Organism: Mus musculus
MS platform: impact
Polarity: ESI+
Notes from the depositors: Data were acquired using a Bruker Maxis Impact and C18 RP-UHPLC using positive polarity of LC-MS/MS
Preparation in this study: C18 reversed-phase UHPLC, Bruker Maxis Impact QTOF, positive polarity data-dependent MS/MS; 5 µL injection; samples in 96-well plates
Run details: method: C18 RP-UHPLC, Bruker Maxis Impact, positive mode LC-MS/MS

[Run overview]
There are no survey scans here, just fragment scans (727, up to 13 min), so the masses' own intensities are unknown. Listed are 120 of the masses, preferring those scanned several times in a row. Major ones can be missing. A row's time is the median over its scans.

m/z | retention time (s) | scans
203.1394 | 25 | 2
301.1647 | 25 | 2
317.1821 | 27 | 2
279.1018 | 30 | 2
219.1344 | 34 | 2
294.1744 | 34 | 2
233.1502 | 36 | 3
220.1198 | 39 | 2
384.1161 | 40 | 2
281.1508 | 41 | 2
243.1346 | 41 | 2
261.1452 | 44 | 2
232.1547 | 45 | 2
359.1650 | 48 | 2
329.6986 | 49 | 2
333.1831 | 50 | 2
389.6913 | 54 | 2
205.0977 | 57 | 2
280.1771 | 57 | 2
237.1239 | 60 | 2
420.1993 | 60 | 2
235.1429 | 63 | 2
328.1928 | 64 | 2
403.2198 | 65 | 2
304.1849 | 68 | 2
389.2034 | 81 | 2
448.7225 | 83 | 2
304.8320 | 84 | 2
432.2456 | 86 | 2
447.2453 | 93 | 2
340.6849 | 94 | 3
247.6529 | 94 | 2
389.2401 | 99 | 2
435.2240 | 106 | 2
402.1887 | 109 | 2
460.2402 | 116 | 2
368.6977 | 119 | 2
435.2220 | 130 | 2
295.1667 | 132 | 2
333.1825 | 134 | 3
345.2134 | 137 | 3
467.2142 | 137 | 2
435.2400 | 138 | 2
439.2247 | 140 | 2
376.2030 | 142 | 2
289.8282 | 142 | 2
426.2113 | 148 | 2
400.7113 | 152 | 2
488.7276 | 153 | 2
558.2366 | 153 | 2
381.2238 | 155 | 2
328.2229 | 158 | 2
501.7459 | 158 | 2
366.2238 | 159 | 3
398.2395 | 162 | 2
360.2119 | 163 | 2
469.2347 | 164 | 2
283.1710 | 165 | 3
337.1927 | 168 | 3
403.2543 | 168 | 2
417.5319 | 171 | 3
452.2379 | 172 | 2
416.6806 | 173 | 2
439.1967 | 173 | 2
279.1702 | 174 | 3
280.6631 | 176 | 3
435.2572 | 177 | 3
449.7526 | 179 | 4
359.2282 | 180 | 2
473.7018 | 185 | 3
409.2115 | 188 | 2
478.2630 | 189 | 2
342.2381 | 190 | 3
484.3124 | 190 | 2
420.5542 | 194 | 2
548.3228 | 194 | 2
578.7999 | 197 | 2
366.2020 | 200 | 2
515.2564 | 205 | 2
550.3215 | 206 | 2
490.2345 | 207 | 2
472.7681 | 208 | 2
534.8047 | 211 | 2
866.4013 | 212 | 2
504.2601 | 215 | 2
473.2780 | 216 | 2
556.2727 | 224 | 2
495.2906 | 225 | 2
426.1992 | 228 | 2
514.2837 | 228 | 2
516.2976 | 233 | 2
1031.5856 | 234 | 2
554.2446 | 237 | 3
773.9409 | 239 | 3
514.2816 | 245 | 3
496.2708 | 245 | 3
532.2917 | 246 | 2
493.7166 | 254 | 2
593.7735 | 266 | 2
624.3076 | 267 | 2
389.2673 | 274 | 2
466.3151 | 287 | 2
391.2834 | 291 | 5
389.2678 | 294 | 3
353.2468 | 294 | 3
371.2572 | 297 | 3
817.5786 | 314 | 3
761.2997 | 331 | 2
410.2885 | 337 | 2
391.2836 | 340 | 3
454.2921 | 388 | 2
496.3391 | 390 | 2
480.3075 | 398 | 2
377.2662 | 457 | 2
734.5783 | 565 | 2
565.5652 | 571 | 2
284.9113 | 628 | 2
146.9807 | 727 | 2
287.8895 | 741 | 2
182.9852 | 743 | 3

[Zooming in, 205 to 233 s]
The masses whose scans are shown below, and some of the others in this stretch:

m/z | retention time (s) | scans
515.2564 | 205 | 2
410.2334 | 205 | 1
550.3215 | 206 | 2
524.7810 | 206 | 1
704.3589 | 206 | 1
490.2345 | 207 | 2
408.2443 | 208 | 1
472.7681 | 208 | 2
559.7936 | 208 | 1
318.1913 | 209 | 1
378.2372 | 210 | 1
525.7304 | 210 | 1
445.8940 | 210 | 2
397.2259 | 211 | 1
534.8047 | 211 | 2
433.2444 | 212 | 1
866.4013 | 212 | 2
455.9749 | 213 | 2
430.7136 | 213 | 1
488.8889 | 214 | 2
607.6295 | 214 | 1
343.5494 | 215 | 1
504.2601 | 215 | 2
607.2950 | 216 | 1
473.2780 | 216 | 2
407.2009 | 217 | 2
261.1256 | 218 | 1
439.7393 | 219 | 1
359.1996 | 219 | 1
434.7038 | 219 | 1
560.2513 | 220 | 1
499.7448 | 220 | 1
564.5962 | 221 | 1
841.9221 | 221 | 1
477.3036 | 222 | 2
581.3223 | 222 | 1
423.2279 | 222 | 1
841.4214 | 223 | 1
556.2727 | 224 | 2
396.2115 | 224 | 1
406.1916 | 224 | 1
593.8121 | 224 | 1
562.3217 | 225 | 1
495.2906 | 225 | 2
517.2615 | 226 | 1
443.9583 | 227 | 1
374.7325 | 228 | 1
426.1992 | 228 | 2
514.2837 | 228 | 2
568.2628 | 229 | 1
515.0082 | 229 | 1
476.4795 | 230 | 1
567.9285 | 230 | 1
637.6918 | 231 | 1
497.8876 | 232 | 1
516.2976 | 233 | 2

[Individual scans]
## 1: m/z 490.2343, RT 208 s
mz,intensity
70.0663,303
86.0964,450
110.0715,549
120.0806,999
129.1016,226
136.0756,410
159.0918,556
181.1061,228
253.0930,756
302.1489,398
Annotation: By mass alone: 86.0964 C5H12N+. Formula: undetermined. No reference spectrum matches.

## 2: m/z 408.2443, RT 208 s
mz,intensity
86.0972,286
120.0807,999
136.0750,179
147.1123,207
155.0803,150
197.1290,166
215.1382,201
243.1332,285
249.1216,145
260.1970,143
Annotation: By mass alone: 86.0972 C5H12N+. Formula: undetermined. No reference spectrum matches.

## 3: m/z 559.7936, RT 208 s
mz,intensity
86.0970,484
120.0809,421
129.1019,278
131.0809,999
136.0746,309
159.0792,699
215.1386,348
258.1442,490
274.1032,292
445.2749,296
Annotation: By mass alone: 131.0809 C5H11N2O2+, 86.0970 C5H12N+. Formula: undetermined. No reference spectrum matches.

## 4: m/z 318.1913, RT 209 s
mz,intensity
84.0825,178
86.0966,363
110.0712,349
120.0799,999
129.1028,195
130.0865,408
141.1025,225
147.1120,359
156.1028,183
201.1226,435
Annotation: Ion formula probably C15H28NO6+. This spectrum alone may not be enough to confirm it.
Peaks: 156.1028 = C8H14NO2+

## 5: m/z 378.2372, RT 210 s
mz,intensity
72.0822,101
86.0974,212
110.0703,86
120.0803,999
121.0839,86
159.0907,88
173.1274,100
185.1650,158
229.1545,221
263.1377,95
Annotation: Tentatively Phe-Leu-Val, CC(C)CC(NC(=O)C(N)Cc1ccccc1)C(=O)NC(C(=O)O)C(C)C or a related isomer (C20H31N3O4, [M+H]+).
Peaks: 86.0974 = C5H12N+ | 110.0703 = C5H8N3+ | 159.0907 = C10H11N2+ | 173.1274 = C8H17N2O2+ | 185.1650 = C10H21N2O+ | 229.1545 = C11H21N2O3+ | 263.1377 = C14H19N2O3+

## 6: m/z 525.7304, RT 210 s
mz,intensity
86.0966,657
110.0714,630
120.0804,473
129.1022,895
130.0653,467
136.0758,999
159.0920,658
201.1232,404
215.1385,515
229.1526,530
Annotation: By mass alone: 130.0653 C9H8N+, 86.0966 C5H12N+. Formula: undetermined. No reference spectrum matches.

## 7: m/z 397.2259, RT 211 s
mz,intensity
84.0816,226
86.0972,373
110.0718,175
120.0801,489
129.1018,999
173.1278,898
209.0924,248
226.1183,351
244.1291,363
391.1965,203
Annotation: By mass alone: 86.0972 C5H12N+, 84.0816 C5H10N+. Formula: undetermined. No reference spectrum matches.

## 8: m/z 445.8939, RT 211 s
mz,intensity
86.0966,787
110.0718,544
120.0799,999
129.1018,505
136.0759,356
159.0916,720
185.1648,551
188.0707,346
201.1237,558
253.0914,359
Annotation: By mass alone: 86.0966 C5H12N+. Formula: undetermined. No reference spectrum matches.

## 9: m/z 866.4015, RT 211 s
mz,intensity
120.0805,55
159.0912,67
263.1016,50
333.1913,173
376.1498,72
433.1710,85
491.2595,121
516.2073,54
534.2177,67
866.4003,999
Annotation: Ion formula probably C41H56N9O12+.
Peaks: 159.0912 = C10H11N2+ | 866.4003 = C41H56N9O12+ (precursor)

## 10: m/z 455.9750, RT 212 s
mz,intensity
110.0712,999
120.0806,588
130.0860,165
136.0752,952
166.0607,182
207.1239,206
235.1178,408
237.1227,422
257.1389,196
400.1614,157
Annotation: Formula: undetermined. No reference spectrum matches.

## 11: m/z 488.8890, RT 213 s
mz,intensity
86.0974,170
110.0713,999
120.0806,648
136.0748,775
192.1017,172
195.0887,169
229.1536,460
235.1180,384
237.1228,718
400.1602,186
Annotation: By mass alone: 86.0974 C5H12N+. Formula: undetermined. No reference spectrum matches.

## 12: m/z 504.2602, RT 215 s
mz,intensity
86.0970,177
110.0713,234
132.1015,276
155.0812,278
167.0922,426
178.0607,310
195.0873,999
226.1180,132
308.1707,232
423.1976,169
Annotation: By mass alone: 86.0970 C5H12N+. Formula: undetermined. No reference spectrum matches.

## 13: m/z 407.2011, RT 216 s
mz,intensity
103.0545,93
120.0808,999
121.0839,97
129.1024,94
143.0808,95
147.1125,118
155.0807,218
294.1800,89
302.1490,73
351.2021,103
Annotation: By mass alone: 143.0808 C6H11N2O2+, 103.0545 C8H7+. Formula: undetermined. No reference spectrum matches.

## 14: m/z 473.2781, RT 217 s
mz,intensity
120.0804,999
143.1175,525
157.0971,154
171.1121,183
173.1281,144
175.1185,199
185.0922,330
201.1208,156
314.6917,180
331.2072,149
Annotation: Ion C22H41N4O5S+, likely [M+H]+ of C22H40N4O5S; structure open. This scan alone may not settle the call.
Peaks: 143.1175 = C7H15N2O+ | 157.0971 = C7H13N2O2+ | 171.1121 = C8H15N2O2+ | 173.1281 = C8H17N2O2+ | 175.1185 = C6H15N4O2+ | 185.0922 = C8H13N2O3+

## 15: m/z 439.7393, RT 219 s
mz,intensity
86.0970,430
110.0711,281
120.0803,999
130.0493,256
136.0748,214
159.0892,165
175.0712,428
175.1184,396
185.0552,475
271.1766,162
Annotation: By mass alone: 130.0493 C5H8NO3+, 86.0970 C5H12N+. Formula: undetermined. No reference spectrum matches.

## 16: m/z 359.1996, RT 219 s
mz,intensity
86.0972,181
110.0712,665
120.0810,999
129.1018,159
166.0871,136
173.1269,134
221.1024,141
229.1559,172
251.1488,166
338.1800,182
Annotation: By mass alone: 166.0871 C9H12NO2+, 86.0972 C5H12N+. Formula: undetermined. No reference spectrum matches.

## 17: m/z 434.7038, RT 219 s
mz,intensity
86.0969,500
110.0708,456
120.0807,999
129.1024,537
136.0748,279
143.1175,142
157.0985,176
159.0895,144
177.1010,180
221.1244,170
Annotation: By mass alone: 86.0969 C5H12N+. Formula: undetermined. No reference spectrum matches.

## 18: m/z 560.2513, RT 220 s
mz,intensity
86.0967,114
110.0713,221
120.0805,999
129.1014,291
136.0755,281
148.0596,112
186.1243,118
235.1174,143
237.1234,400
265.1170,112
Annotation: Ion C25H39N5NaO6S+, likely [M+Na]+ of C25H39N5O6S; structure open. This ion alone may not settle the call.
Peaks: 86.0967 = C5H12N+ | 110.0713 = C5H8N3+

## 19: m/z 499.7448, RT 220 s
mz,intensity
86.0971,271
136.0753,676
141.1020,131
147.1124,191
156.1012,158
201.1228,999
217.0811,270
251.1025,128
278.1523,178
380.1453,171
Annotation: By mass alone: 86.0971 C5H12N+. Formula: undetermined. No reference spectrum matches.

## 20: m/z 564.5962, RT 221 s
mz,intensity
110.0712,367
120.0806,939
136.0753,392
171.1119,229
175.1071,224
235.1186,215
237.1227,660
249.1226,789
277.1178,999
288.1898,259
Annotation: Formula: undetermined. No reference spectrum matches.

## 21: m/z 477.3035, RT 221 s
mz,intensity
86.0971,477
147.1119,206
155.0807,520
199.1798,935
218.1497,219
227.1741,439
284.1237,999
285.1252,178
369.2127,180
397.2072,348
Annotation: Ion formula probably C25H41N4O5+. This scan alone may not settle the call.
Peaks: 86.0971 = C5H12N+ | 155.0807 = C7H11N2O2+ | 199.1798 = C11H23N2O+ | 218.1497 = C9H20N3O3+ | 227.1741 = C12H23N2O2+ | 284.1237 = C12H18N3O5+ | 369.2127 = C17H29N4O5+

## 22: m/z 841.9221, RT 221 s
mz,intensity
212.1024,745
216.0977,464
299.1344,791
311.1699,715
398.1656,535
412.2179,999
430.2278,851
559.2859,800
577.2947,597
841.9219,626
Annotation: Formula: undetermined. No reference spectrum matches.

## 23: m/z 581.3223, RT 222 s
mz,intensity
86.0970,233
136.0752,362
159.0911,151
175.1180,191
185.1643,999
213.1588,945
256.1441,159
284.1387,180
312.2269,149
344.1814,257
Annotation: By mass alone: 159.0911 C10H11N2+, 86.0970 C5H12N+. Formula: undetermined. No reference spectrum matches.

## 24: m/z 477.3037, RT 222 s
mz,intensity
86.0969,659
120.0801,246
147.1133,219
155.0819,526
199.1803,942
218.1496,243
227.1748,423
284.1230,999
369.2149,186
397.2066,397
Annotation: Ion C25H41N4O5+, likely [M+H]+ of C25H40N4O5; structure open. This scan alone may not settle the call.
Candidates for C25H40N4O5 [M+H]+, with the chance of each: CC(C)CC(N)C(=O)NC(C(=O)NC(C(=O)NC(Cc1ccccc1)C(=O)O)C(C)C)C(C)C (in silico), p=8% | CCC(C)C(N)C(=O)NC(C(=O)NC(C(=O)NC(Cc1ccccc1)C(=O)O)C(C)C)C(C)C (in silico), p=3% | other, p=89%
Peaks: 86.0969 = C5H12N+ | 155.0819 = C7H11N2O2+ | 199.1803 = C11H23N2O+ | 218.1496 = C9H20N3O3+ | 227.1748 = C12H23N2O2+ | 284.1230 = C12H18N3O5+

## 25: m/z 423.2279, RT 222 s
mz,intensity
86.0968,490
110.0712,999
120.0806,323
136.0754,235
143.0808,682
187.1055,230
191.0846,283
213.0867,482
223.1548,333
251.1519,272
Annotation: By mass alone: 143.0808 C6H11N2O2+, 86.0968 C5H12N+. Formula: undetermined. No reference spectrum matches.

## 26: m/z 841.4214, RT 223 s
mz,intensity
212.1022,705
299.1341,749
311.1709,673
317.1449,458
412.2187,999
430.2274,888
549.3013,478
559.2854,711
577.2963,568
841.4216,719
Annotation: Formula: undetermined. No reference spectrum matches.

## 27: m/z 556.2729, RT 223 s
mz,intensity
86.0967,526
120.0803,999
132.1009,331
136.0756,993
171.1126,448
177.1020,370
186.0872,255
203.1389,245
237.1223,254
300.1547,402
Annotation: By mass alone: 86.0967 C5H12N+. Formula: undetermined. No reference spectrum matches.

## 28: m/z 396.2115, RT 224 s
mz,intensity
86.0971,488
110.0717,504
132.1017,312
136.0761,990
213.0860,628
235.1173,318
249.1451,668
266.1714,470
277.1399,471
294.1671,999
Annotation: By mass alone: 86.0971 C5H12N+. Ranked ion formulas (unconfirmed): C19H30N3O6+ 0.16. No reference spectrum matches.

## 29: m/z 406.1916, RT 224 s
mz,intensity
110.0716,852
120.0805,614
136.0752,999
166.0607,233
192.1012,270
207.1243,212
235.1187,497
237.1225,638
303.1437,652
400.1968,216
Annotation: Formula: undetermined. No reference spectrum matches.

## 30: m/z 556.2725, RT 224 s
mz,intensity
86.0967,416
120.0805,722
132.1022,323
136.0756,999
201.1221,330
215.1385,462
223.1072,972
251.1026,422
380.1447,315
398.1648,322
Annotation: Ion formula probably C23H38N7O9+. This spectrum alone may not be enough to confirm it.
Peaks: 86.0967 = C5H12N+ | 132.1022 = C6H14NO2+ | 201.1221 = C9H17N2O3+ | 215.1385 = C10H19N2O3+ | 223.1072 = C11H15N2O3+ | 380.1447 = C17H22N3O7+

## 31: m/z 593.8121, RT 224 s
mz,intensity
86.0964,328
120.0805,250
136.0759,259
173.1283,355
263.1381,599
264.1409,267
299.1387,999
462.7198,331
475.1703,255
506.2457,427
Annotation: By mass alone: 86.0964 C5H12N+. Formula: undetermined. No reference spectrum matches.

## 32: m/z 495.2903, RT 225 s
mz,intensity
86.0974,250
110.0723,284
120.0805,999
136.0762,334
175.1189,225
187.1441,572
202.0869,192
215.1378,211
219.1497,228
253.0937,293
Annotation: By mass alone: 86.0974 C5H12N+. Formula: undetermined. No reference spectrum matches.

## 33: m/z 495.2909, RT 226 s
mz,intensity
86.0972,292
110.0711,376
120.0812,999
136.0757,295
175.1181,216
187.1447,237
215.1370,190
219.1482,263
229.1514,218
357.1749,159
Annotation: By mass alone: 86.0972 C5H12N+. Formula: undetermined. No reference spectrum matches.

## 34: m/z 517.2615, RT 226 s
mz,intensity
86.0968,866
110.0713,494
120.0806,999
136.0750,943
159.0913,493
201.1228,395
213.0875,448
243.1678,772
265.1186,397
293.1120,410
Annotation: Ion formula probably C21H37N6O9+. This spectrum alone may not be enough to confirm it.
Peaks: 86.0968 = C5H12N+ | 110.0713 = C5H8N3+ | 159.0913 = C10H11N2+ | 201.1228 = C9H17N2O3+ | 293.1120 = C14H17N2O5+

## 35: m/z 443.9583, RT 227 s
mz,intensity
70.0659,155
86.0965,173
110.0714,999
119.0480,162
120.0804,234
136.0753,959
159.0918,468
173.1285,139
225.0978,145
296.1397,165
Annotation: By mass alone: 86.0965 C5H12N+, 70.0659 C4H8N+. Formula: undetermined. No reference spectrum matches.

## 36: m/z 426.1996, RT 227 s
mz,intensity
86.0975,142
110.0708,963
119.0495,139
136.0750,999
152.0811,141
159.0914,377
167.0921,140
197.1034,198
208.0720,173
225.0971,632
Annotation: By mass alone: 152.0811 C7H10N3O+, 86.0975 C5H12N+. Formula: undetermined. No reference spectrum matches.

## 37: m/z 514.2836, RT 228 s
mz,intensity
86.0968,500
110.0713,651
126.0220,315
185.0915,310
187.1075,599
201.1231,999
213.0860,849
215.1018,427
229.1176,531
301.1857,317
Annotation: Composition C26H44NO7S+; not identified further. This scan alone may not settle the call.

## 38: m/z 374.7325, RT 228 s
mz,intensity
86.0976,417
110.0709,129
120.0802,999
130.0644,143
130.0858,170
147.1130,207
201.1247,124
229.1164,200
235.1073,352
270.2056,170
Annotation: By mass alone: 130.0644 C9H8N+. Formula: undetermined. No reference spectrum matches.

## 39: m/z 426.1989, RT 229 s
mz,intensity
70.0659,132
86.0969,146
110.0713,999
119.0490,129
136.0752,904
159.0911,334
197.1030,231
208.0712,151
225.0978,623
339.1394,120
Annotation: By mass alone: 159.0911 C10H11N2+, 86.0969 C5H12N+, 70.0659 C4H8N+. Formula: undetermined. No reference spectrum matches.

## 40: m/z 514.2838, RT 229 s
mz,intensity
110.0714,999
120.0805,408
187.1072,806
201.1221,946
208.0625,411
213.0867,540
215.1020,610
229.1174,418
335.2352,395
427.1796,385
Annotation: Composition C26H44NO7S+; not identified further. This scan alone may not settle the call.

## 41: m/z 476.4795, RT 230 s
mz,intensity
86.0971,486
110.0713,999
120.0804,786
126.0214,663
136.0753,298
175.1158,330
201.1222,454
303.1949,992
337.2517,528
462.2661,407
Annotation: By mass alone: 86.0971 C5H12N+. Formula: undetermined. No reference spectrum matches.

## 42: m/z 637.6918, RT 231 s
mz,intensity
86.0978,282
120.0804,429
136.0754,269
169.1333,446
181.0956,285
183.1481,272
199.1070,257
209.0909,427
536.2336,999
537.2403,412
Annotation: Formula: undetermined. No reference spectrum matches.

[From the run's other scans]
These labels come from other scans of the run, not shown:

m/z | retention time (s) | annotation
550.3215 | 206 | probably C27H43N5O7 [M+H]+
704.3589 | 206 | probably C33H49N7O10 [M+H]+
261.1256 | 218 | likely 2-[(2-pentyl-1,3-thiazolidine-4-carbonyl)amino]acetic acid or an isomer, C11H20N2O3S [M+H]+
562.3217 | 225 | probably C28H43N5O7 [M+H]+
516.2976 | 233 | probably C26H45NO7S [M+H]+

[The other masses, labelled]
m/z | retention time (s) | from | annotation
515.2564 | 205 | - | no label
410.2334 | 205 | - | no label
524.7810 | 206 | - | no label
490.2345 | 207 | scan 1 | no label
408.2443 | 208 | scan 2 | no label
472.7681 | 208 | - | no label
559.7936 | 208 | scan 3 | no label
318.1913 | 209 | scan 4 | tentatively C15H28NO6+
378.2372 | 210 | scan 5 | tentatively Phe-Leu-Val or an isomer, C20H31N3O4 [M+H]+
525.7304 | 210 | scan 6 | no label
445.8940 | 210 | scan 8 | no label
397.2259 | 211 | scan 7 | no label
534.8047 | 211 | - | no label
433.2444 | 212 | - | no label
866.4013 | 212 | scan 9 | tentatively C41H56N9O12+
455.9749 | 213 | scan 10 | no label
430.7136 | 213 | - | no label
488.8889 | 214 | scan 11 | no label
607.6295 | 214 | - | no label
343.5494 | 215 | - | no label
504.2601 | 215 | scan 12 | no label
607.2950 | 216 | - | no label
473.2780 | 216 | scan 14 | probably C22H40N4O5S [M+H]+
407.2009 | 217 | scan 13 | no label
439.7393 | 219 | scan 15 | no label
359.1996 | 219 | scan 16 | no label
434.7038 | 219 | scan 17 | no label
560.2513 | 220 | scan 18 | probably C25H39N5O6S [M+Na]+
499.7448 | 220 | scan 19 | no label
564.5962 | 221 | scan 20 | no label
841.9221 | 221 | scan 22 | no label
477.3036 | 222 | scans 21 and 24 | probably C25H40N4O5 [M+H]+
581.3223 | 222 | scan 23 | no label
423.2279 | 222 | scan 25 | no label
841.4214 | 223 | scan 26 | no label
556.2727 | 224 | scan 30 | tentatively C23H38N7O9+
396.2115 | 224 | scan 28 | no label
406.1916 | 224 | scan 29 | no label
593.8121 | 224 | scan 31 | no label
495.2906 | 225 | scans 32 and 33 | no label
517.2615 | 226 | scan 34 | tentatively C21H37N6O9+
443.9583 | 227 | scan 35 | no label
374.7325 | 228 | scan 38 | no label
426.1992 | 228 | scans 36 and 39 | no label
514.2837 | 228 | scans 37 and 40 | probably C26H44NO7S+
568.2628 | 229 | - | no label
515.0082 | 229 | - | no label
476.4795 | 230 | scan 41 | no label
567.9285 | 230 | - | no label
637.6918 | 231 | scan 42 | no label
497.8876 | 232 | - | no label